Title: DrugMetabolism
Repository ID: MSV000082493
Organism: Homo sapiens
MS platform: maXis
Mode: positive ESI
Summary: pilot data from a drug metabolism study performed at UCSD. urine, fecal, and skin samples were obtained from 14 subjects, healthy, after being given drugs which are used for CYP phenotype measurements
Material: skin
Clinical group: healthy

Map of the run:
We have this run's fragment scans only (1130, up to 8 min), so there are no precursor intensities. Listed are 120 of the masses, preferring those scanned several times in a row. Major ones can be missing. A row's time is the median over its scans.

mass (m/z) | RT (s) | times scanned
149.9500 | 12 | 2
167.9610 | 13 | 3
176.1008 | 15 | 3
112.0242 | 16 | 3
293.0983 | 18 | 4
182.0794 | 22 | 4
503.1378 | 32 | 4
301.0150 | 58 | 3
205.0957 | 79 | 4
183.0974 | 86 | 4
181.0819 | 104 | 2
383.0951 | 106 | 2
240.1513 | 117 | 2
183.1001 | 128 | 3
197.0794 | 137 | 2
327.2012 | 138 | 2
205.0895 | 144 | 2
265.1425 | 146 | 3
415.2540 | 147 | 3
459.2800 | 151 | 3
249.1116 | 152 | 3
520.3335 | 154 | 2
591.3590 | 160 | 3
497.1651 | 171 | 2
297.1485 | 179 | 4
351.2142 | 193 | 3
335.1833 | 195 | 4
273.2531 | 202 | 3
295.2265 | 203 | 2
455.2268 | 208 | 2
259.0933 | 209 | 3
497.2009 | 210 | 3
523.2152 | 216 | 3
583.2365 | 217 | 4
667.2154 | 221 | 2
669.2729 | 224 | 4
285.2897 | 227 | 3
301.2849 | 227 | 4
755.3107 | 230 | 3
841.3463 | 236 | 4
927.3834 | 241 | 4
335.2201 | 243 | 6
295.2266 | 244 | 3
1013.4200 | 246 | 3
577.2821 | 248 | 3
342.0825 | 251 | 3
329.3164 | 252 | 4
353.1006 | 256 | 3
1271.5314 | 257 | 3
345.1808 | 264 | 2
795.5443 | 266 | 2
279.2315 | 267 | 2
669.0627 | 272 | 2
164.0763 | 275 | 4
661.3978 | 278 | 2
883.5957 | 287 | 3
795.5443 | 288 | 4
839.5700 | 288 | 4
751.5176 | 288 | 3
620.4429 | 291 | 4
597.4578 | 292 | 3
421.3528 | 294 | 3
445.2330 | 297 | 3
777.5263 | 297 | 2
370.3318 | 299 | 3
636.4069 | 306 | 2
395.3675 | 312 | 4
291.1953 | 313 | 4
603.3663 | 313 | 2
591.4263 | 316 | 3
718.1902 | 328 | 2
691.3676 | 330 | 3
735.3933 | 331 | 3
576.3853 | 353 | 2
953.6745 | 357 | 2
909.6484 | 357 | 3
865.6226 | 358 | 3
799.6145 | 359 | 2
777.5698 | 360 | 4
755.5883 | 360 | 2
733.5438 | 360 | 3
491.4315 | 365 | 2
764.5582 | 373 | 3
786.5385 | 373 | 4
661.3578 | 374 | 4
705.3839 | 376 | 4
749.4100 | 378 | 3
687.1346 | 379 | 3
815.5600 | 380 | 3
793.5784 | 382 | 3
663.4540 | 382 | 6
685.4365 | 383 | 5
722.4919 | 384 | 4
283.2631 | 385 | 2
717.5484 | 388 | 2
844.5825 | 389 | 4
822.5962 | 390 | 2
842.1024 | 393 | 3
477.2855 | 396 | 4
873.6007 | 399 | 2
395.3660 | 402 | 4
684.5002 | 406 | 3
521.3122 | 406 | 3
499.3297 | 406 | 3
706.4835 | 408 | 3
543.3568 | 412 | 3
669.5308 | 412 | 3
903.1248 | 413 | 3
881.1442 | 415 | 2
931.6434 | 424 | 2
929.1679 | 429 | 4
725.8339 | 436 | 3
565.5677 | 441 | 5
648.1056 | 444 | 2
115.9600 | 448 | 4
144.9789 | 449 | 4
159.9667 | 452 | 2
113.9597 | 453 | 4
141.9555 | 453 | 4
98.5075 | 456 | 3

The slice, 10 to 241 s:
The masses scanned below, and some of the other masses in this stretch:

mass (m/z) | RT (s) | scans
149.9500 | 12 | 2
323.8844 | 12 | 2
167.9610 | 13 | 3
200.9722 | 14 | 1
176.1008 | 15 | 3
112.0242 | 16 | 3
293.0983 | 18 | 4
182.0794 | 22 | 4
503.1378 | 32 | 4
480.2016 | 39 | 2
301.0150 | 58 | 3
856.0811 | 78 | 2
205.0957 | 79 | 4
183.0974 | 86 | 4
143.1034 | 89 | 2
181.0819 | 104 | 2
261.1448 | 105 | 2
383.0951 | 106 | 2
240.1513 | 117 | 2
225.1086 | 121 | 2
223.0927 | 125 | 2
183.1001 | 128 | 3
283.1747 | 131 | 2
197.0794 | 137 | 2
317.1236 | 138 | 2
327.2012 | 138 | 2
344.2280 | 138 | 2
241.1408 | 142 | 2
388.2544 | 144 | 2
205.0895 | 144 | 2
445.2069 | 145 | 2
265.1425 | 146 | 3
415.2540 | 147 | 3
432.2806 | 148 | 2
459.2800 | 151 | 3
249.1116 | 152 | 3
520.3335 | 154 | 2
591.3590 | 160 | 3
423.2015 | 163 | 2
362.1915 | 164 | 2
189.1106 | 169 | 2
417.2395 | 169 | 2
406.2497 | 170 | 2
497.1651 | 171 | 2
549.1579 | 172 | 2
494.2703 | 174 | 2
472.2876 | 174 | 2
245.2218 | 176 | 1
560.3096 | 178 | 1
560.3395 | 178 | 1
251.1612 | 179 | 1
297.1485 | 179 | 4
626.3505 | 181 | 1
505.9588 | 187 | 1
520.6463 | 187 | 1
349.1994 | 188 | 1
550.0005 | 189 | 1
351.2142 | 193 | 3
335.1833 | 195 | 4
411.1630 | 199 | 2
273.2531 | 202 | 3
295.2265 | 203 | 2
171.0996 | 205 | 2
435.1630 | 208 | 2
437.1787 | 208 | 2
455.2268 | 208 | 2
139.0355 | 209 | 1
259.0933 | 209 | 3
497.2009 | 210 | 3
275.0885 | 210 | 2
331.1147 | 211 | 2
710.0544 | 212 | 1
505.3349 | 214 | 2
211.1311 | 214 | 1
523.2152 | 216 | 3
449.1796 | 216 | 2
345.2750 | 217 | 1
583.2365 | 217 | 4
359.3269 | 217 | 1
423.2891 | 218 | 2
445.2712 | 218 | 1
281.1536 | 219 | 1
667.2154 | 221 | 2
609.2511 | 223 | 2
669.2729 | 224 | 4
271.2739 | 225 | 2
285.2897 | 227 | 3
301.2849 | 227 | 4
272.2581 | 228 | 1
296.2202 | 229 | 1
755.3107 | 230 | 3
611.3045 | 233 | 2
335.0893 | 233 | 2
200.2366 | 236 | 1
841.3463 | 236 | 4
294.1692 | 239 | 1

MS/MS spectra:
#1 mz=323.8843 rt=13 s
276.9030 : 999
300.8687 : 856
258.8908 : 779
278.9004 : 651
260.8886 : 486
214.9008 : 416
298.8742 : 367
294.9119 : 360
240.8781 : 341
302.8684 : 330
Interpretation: Likely inorganic or metal-containing ion.

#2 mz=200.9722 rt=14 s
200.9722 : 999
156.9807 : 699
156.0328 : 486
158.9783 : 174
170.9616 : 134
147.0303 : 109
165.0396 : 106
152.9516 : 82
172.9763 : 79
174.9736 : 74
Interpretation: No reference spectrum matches. No confident formula. Neutral losses: CO to 172.9763, CH2O to 170.9616, CO2 to 156.9807.

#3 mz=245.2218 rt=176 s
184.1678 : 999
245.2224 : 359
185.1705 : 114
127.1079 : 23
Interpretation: [M+H]+ of C13H28N2O2; best candidate, uncertain: N,N-dimethyl-3-(octanoylamino)propan-1-amine oxide, CCCCCCCC(=O)NCCC[N+](C)(C)[O-].
Candidates for C13H28N2O2 [M+H]+, with the chance of each:
N,N-dimethyl-3-(octanoylamino)propan-1-amine oxide, CCCCCCCC(=O)NCCC[N+](C)(C)[O-], p=0.51
other, p=0.49
Peak formulas, by exact mass:
184.1678 = C11H22NO+ (C2H7NO lost)
245.2224 = C13H29N2O2+ precursor

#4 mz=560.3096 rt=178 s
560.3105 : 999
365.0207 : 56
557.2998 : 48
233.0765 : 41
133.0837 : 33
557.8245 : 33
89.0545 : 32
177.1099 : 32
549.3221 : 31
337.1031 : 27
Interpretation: Tentative composition C27H46NO11+. A better scan would help confirm this.

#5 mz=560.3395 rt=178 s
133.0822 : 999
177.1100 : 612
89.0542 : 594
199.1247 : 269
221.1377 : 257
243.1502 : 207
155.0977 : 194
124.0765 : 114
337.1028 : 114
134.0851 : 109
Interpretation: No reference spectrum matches. No confident formula. Fragments with one fitting formula: 124.0765 C7H10NO+.

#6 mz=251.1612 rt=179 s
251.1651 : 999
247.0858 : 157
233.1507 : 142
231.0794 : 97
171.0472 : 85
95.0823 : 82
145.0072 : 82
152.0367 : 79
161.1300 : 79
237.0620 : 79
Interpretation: Tentative composition C15H23O3+. This spectrum alone may not be enough to confirm it.

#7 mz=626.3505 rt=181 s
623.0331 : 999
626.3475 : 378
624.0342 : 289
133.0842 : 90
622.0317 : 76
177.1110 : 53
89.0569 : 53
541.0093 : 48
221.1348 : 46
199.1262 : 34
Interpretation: Tentative composition C32H52NO11+. A better scan would help confirm this. Much of the strong signal is not assigned to this ion.

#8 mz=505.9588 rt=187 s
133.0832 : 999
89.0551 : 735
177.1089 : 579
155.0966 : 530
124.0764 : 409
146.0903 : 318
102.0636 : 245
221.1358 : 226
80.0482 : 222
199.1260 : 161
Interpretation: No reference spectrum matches. No confident formula. Fragments with one fitting formula: 146.0903 C5H12N3O2+, 124.0764 C7H10NO+.

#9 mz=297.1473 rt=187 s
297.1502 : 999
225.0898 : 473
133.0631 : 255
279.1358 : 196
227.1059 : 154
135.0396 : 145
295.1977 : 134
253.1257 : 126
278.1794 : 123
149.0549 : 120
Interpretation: Tentative composition C19H21O3+.

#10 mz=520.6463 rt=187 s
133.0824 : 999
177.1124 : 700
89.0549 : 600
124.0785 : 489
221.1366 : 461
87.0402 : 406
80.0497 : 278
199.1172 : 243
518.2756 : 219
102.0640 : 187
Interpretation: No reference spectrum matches. No confident formula. Fragments with one fitting formula: 102.0640 C3H8N3O+, 80.0497 C5H6N+.

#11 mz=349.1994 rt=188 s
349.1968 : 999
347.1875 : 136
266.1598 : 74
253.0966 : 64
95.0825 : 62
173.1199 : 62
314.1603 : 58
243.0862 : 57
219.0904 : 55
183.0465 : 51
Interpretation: Tentative composition C20H29O5+. A better scan would help confirm this.

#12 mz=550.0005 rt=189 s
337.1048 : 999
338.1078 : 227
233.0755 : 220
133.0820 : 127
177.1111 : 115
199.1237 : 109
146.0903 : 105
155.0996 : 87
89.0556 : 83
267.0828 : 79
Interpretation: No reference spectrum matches. No confident formula. Fragments with one fitting formula: 146.0903 C5H12N3O2+.

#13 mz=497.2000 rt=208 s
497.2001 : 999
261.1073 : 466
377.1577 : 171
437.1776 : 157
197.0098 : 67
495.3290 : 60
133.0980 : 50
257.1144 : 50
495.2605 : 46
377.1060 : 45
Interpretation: Tentative composition C22H34NaO11+. A better scan would help confirm this.
Peak formulas, by exact mass:
261.1073 = C13H18NaO4+
497.2001 = C22H34NaO11+ precursor

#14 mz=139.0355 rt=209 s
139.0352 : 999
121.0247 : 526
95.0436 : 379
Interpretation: Tentative composition C5H8NaO3+. A better scan would help confirm this.
Candidates for C5H8O3 [M+Na]+, with the chance of each:
Levulinic acid, CC(=O)CCC(=O)O, p=0.16
other, p=0.84
Peak formulas, by exact mass:
121.0247 = C5H6NaO2+ (H2O lost)
139.0352 = C5H8NaO3+ precursor

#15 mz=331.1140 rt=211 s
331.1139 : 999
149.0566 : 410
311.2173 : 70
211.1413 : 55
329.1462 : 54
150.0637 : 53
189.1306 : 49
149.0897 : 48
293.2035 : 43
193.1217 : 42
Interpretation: Tentative composition C18H19O6+. A better scan would help confirm this.

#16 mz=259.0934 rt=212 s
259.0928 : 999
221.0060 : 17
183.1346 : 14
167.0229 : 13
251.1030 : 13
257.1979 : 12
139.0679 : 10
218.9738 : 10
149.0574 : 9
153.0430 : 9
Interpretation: Tentative composition C13H16NaO4+. A better scan would help confirm this.

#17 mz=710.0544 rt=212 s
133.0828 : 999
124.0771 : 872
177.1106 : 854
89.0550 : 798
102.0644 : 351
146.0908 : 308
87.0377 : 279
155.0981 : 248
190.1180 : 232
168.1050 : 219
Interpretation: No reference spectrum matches. No confident formula. Fragments with one fitting formula: 102.0644 C3H8N3O+.

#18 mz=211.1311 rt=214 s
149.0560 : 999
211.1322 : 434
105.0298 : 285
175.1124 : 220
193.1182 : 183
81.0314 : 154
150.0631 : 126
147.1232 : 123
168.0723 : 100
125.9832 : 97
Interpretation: The ion is C12H19O3+. A better scan would help confirm this. Much of the strong signal is not assigned to this ion.

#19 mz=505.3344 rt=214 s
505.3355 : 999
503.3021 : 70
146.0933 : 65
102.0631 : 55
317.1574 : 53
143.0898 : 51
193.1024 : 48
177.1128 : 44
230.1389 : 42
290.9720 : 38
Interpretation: Tentative composition C24H50NaO9+. Another ion of the same compound would help confirm this.

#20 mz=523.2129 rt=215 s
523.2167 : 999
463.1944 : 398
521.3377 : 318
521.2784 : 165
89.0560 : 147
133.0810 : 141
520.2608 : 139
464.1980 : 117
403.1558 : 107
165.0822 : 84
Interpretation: Tentative composition C24H36NaO11+. A better scan would help confirm this.

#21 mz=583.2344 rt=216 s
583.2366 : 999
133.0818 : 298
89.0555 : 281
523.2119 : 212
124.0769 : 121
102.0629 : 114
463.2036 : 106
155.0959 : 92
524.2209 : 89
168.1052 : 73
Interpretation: Tentative composition C26H40NaO13+. A better scan would help confirm this.

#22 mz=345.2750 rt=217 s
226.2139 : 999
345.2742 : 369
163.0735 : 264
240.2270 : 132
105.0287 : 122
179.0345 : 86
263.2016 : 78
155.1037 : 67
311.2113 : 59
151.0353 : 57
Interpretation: Tentatively CCCCCCCCCCCC(=O)NCCN(CCO)CC(=O)O or a related isomer (C18H36N2O4, [M+H]+).
Peak formulas, by exact mass:
105.0287 = C2H5N2O3+
163.0735 = C10H11O2+
226.2139 = C14H28NO+
263.2016 = C17H27O2+
345.2742 = C18H37N2O4+ precursor

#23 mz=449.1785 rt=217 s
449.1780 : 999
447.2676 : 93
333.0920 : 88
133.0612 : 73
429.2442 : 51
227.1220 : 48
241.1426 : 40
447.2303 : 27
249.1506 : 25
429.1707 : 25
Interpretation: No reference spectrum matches. No confident formula. Neutral losses: HF to 429.1707.

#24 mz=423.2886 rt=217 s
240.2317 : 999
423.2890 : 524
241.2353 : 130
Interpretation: Likely CCCCCCCCCCCC(=O)NCCC[N+](C)(C)CC(O)CS(=O)(=O)[O-] or a close isomer (C20H42N2O5S, [M+H]+). Class: Fatty Acyls.
Peak formulas, by exact mass:
240.2317 = C15H30NO+
423.2890 = C20H43N2O5S+ precursor

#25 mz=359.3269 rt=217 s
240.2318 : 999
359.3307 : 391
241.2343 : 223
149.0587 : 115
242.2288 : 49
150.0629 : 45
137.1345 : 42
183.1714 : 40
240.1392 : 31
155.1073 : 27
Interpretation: Likely CCCCCCCCCCCC(=O)NCCC[N+](C)(C)CC(O)CO or a close isomer (C20H43N2O3, [M]+). A better scan would help confirm this.
Peak formulas, by exact mass:
240.2318 = C15H30NO+

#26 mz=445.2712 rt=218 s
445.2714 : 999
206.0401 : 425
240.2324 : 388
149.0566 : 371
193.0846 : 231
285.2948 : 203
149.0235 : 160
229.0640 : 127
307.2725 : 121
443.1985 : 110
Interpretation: Comes out with scan 24, and together they fit one molecule, C20H42N2O5S, as [M+H]+ there and [M+Na]+ here. Likely CCCCCCCCCCCC(=O)NCCC[N+](C)(C)CC(O)CS(=O)(=O)[O-] or a close isomer (C20H42N2O5S, [M+Na]+). Another ion of the same compound would help confirm this.
Peak formulas, by exact mass:
149.0235 = C8H5O3+
240.2324 = C15H30NO+
445.2714 = C20H42N2NaO5S+ precursor

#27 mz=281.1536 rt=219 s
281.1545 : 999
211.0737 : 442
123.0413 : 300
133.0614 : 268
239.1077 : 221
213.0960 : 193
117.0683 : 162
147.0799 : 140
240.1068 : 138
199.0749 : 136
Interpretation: Tentative composition C19H21O2+.

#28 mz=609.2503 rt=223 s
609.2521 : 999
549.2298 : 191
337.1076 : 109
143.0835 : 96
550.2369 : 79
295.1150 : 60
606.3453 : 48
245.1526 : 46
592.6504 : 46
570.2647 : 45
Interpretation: C28H42NaO13+; most likely C28H42O13 as [M+Na]+. No structure assigned. A better scan would help confirm this.
Peak formulas, by exact mass:
337.1076 = C11H22NaO10+
609.2521 = C28H42NaO13+ precursor

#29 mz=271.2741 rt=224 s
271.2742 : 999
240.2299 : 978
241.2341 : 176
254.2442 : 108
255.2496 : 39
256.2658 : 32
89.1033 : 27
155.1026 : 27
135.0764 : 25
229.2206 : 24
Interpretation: Tentatively putrescine-C12:0, CCCCCCCCCCCC(=O)NCCCCN or a related isomer (C16H34N2O, [M+H]+). A better scan would help confirm this.
Peak formulas, by exact mass:
240.2299 = C15H30NO+ (CH5N lost)
254.2442 = C16H32NO+ (NH3 lost)
271.2742 = C16H35N2O+ precursor

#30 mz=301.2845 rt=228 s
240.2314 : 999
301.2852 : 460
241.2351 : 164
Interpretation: Tentatively lauramidopropyl dimethylamine oxide, CCCCCCCCCCCC(=O)NCCC[N+](C)(C)[O-] or a related isomer (C17H36N2O2, [M+H]+).
Peak formulas, by exact mass:
240.2314 = C15H30NO+ (C2H7NO lost)
301.2852 = C17H37N2O2+ precursor

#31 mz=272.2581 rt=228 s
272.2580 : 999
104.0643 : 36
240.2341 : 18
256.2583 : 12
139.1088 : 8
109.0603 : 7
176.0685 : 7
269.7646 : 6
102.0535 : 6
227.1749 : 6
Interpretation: Tentative composition C16H34NO2+. A better scan would help confirm this.

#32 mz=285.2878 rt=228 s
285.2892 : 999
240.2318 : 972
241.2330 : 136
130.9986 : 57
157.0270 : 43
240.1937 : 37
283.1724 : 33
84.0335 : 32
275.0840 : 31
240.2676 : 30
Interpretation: Tentatively N-[3-(Dimethylamino)propyl]dodecanamide, CCCCCCCCCCCC(=O)NCCCN(C)C or a related isomer (C17H36N2O, [M+H]+). A better scan would help confirm this.
Peak formulas, by exact mass:
240.2318 = C15H30NO+ (C2H7N lost)
285.2892 = C17H37N2O+ precursor

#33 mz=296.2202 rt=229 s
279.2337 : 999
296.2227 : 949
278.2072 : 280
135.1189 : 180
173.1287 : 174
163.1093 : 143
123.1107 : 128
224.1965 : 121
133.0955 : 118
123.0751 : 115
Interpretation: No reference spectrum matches. No confident formula. Neutral losses: H2O to 278.2072.

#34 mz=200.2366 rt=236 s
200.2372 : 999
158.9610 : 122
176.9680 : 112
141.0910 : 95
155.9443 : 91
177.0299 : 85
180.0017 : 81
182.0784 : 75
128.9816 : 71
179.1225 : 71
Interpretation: Tentative composition C13H30N+.

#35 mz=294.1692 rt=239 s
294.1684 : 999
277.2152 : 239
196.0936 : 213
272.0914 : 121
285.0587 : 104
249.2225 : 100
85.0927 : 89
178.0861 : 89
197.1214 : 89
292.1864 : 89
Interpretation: Tentative composition C16H24NO4+. This spectrum alone may not be enough to confirm it.

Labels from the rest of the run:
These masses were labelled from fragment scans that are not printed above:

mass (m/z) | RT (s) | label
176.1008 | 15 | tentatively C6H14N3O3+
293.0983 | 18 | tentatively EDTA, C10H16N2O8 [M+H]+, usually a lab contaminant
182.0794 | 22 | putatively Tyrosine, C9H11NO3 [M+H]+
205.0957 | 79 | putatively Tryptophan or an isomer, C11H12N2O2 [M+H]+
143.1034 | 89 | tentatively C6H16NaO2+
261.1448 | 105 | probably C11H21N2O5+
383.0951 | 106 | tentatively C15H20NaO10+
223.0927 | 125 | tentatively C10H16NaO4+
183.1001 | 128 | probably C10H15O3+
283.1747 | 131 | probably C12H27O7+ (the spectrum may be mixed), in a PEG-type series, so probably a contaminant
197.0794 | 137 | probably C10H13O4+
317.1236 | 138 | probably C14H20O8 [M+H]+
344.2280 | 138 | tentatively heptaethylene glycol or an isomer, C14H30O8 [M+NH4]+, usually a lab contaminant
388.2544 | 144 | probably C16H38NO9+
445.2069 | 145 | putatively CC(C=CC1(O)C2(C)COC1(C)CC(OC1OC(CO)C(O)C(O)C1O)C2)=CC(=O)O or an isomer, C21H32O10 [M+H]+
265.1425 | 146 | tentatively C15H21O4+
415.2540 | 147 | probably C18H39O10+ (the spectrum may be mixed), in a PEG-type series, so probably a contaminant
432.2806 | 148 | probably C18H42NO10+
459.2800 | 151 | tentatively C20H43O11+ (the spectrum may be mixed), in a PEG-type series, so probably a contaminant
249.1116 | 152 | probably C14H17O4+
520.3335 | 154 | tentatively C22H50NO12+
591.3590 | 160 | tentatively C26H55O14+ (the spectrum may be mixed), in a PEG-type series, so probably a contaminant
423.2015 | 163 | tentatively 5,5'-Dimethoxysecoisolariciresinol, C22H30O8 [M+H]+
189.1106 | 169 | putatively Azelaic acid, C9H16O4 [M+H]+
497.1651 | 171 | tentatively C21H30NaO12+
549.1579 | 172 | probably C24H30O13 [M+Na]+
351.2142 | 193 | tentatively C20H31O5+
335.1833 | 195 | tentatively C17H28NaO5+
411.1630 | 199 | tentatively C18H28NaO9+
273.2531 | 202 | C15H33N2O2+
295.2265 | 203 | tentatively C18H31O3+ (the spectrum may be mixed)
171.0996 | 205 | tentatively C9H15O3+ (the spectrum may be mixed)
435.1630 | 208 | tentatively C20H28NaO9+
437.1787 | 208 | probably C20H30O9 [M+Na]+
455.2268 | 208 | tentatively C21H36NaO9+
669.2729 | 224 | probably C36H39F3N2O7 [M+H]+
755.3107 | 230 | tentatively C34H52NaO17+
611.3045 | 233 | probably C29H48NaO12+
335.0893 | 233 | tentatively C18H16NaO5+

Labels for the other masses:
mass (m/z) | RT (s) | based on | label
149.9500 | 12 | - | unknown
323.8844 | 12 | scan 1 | probably an inorganic or metal-containing ion
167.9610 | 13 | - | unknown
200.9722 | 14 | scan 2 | unknown
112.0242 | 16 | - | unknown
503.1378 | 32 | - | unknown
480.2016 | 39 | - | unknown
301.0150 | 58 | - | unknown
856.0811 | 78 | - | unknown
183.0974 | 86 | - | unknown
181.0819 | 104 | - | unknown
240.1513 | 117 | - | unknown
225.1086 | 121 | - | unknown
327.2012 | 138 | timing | probably [M+H]+ of the molecule that gives 344.2280 (tentatively heptaethylene glycol or an isomer), usually a lab contaminant
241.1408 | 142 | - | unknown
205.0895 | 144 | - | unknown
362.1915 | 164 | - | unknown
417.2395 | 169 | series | probably a PEG-type polymer or detergent, in a series 44.026 Da apart in neutral mass
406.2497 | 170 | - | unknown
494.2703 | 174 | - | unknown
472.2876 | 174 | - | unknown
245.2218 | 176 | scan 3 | tentatively N,N-dimethyl-3-(octanoylamino)propan-1-amine oxide, C13H28N2O2 [M+H]+, usually a lab contaminant
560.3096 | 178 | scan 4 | tentatively C27H46NO11+, in a PEG-type series, so probably a contaminant
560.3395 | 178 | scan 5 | unknown
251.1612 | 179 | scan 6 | tentatively C15H23O3+
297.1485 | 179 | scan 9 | tentatively C19H21O3+
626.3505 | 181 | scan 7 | tentatively C32H52NO11+ (the spectrum may be mixed), in a PEG-type series, so probably a contaminant
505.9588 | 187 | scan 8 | unknown
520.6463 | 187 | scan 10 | unknown
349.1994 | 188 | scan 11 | tentatively C20H29O5+
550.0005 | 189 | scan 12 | unknown
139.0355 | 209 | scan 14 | tentatively C5H8NaO3+
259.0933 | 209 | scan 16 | tentatively C13H16NaO4+
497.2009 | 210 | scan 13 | tentatively C22H34NaO11+
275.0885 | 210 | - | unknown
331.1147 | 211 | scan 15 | tentatively C18H19O6+
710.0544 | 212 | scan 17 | unknown
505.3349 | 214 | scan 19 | tentatively C24H50NaO9+
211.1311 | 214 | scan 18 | probably C12H19O3+ (the spectrum may be mixed)
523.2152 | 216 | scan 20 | tentatively C24H36NaO11+
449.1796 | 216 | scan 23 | unknown
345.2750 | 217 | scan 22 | tentatively CCCCCCCCCCCC(=O)NCCN(CCO)CC(=O)O or an isomer, C18H36N2O4 [M+H]+, usually a lab contaminant
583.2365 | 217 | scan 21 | tentatively C26H40NaO13+
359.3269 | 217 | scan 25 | likely CCCCCCCCCCCC(=O)NCCC[N+](C)(C)CC(O)CO or an isomer, C20H43N2O3 [M]+, usually a lab contaminant
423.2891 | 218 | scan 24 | likely CCCCCCCCCCCC(=O)NCCC[N+](C)(C)CC(O)CS(=O)(=O)[O-] or an isomer, C20H42N2O5S [M+H]+, usually a lab contaminant
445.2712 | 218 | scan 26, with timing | probably [M+Na]+ of the molecule that gives 423.2891 (C20H42N2O5S), usually a lab contaminant
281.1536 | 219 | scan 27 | tentatively C19H21O2+
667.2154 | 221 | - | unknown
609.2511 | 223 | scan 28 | probably C28H42O13 [M+Na]+
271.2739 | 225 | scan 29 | tentatively putrescine-C12:0 or an isomer, C16H34N2O [M+H]+
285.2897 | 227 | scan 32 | tentatively N-[3-(Dimethylamino)propyl]dodecanamide or an isomer, C17H36N2O [M+H]+, usually a lab contaminant
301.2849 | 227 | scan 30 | tentatively lauramidopropyl dimethylamine oxide or an isomer, C17H36N2O2 [M+H]+, usually a lab contaminant
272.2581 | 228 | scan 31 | tentatively C16H34NO2+
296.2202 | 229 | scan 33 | unknown
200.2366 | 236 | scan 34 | tentatively C13H30N+
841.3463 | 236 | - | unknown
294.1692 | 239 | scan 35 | tentatively C16H24NO4+

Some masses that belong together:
- At 138 s, 2 masses probably come from one molecule, tentatively heptaethylene glycol or an isomer (C14H30O8), usually a lab contaminant: 344.2280 [M+NH4]+ and 327.2012 [M+H]+.
- At 218 s, 2 masses probably come from one molecule, likely CCCCCCCCCCCC(=O)NCCC[N+](C)(C)CC(O)CS(=O)(=O)[O-] or an isomer (C20H42N2O5S), usually a lab contaminant: 423.2891 [M+H]+ and 445.2712 [M+Na]+.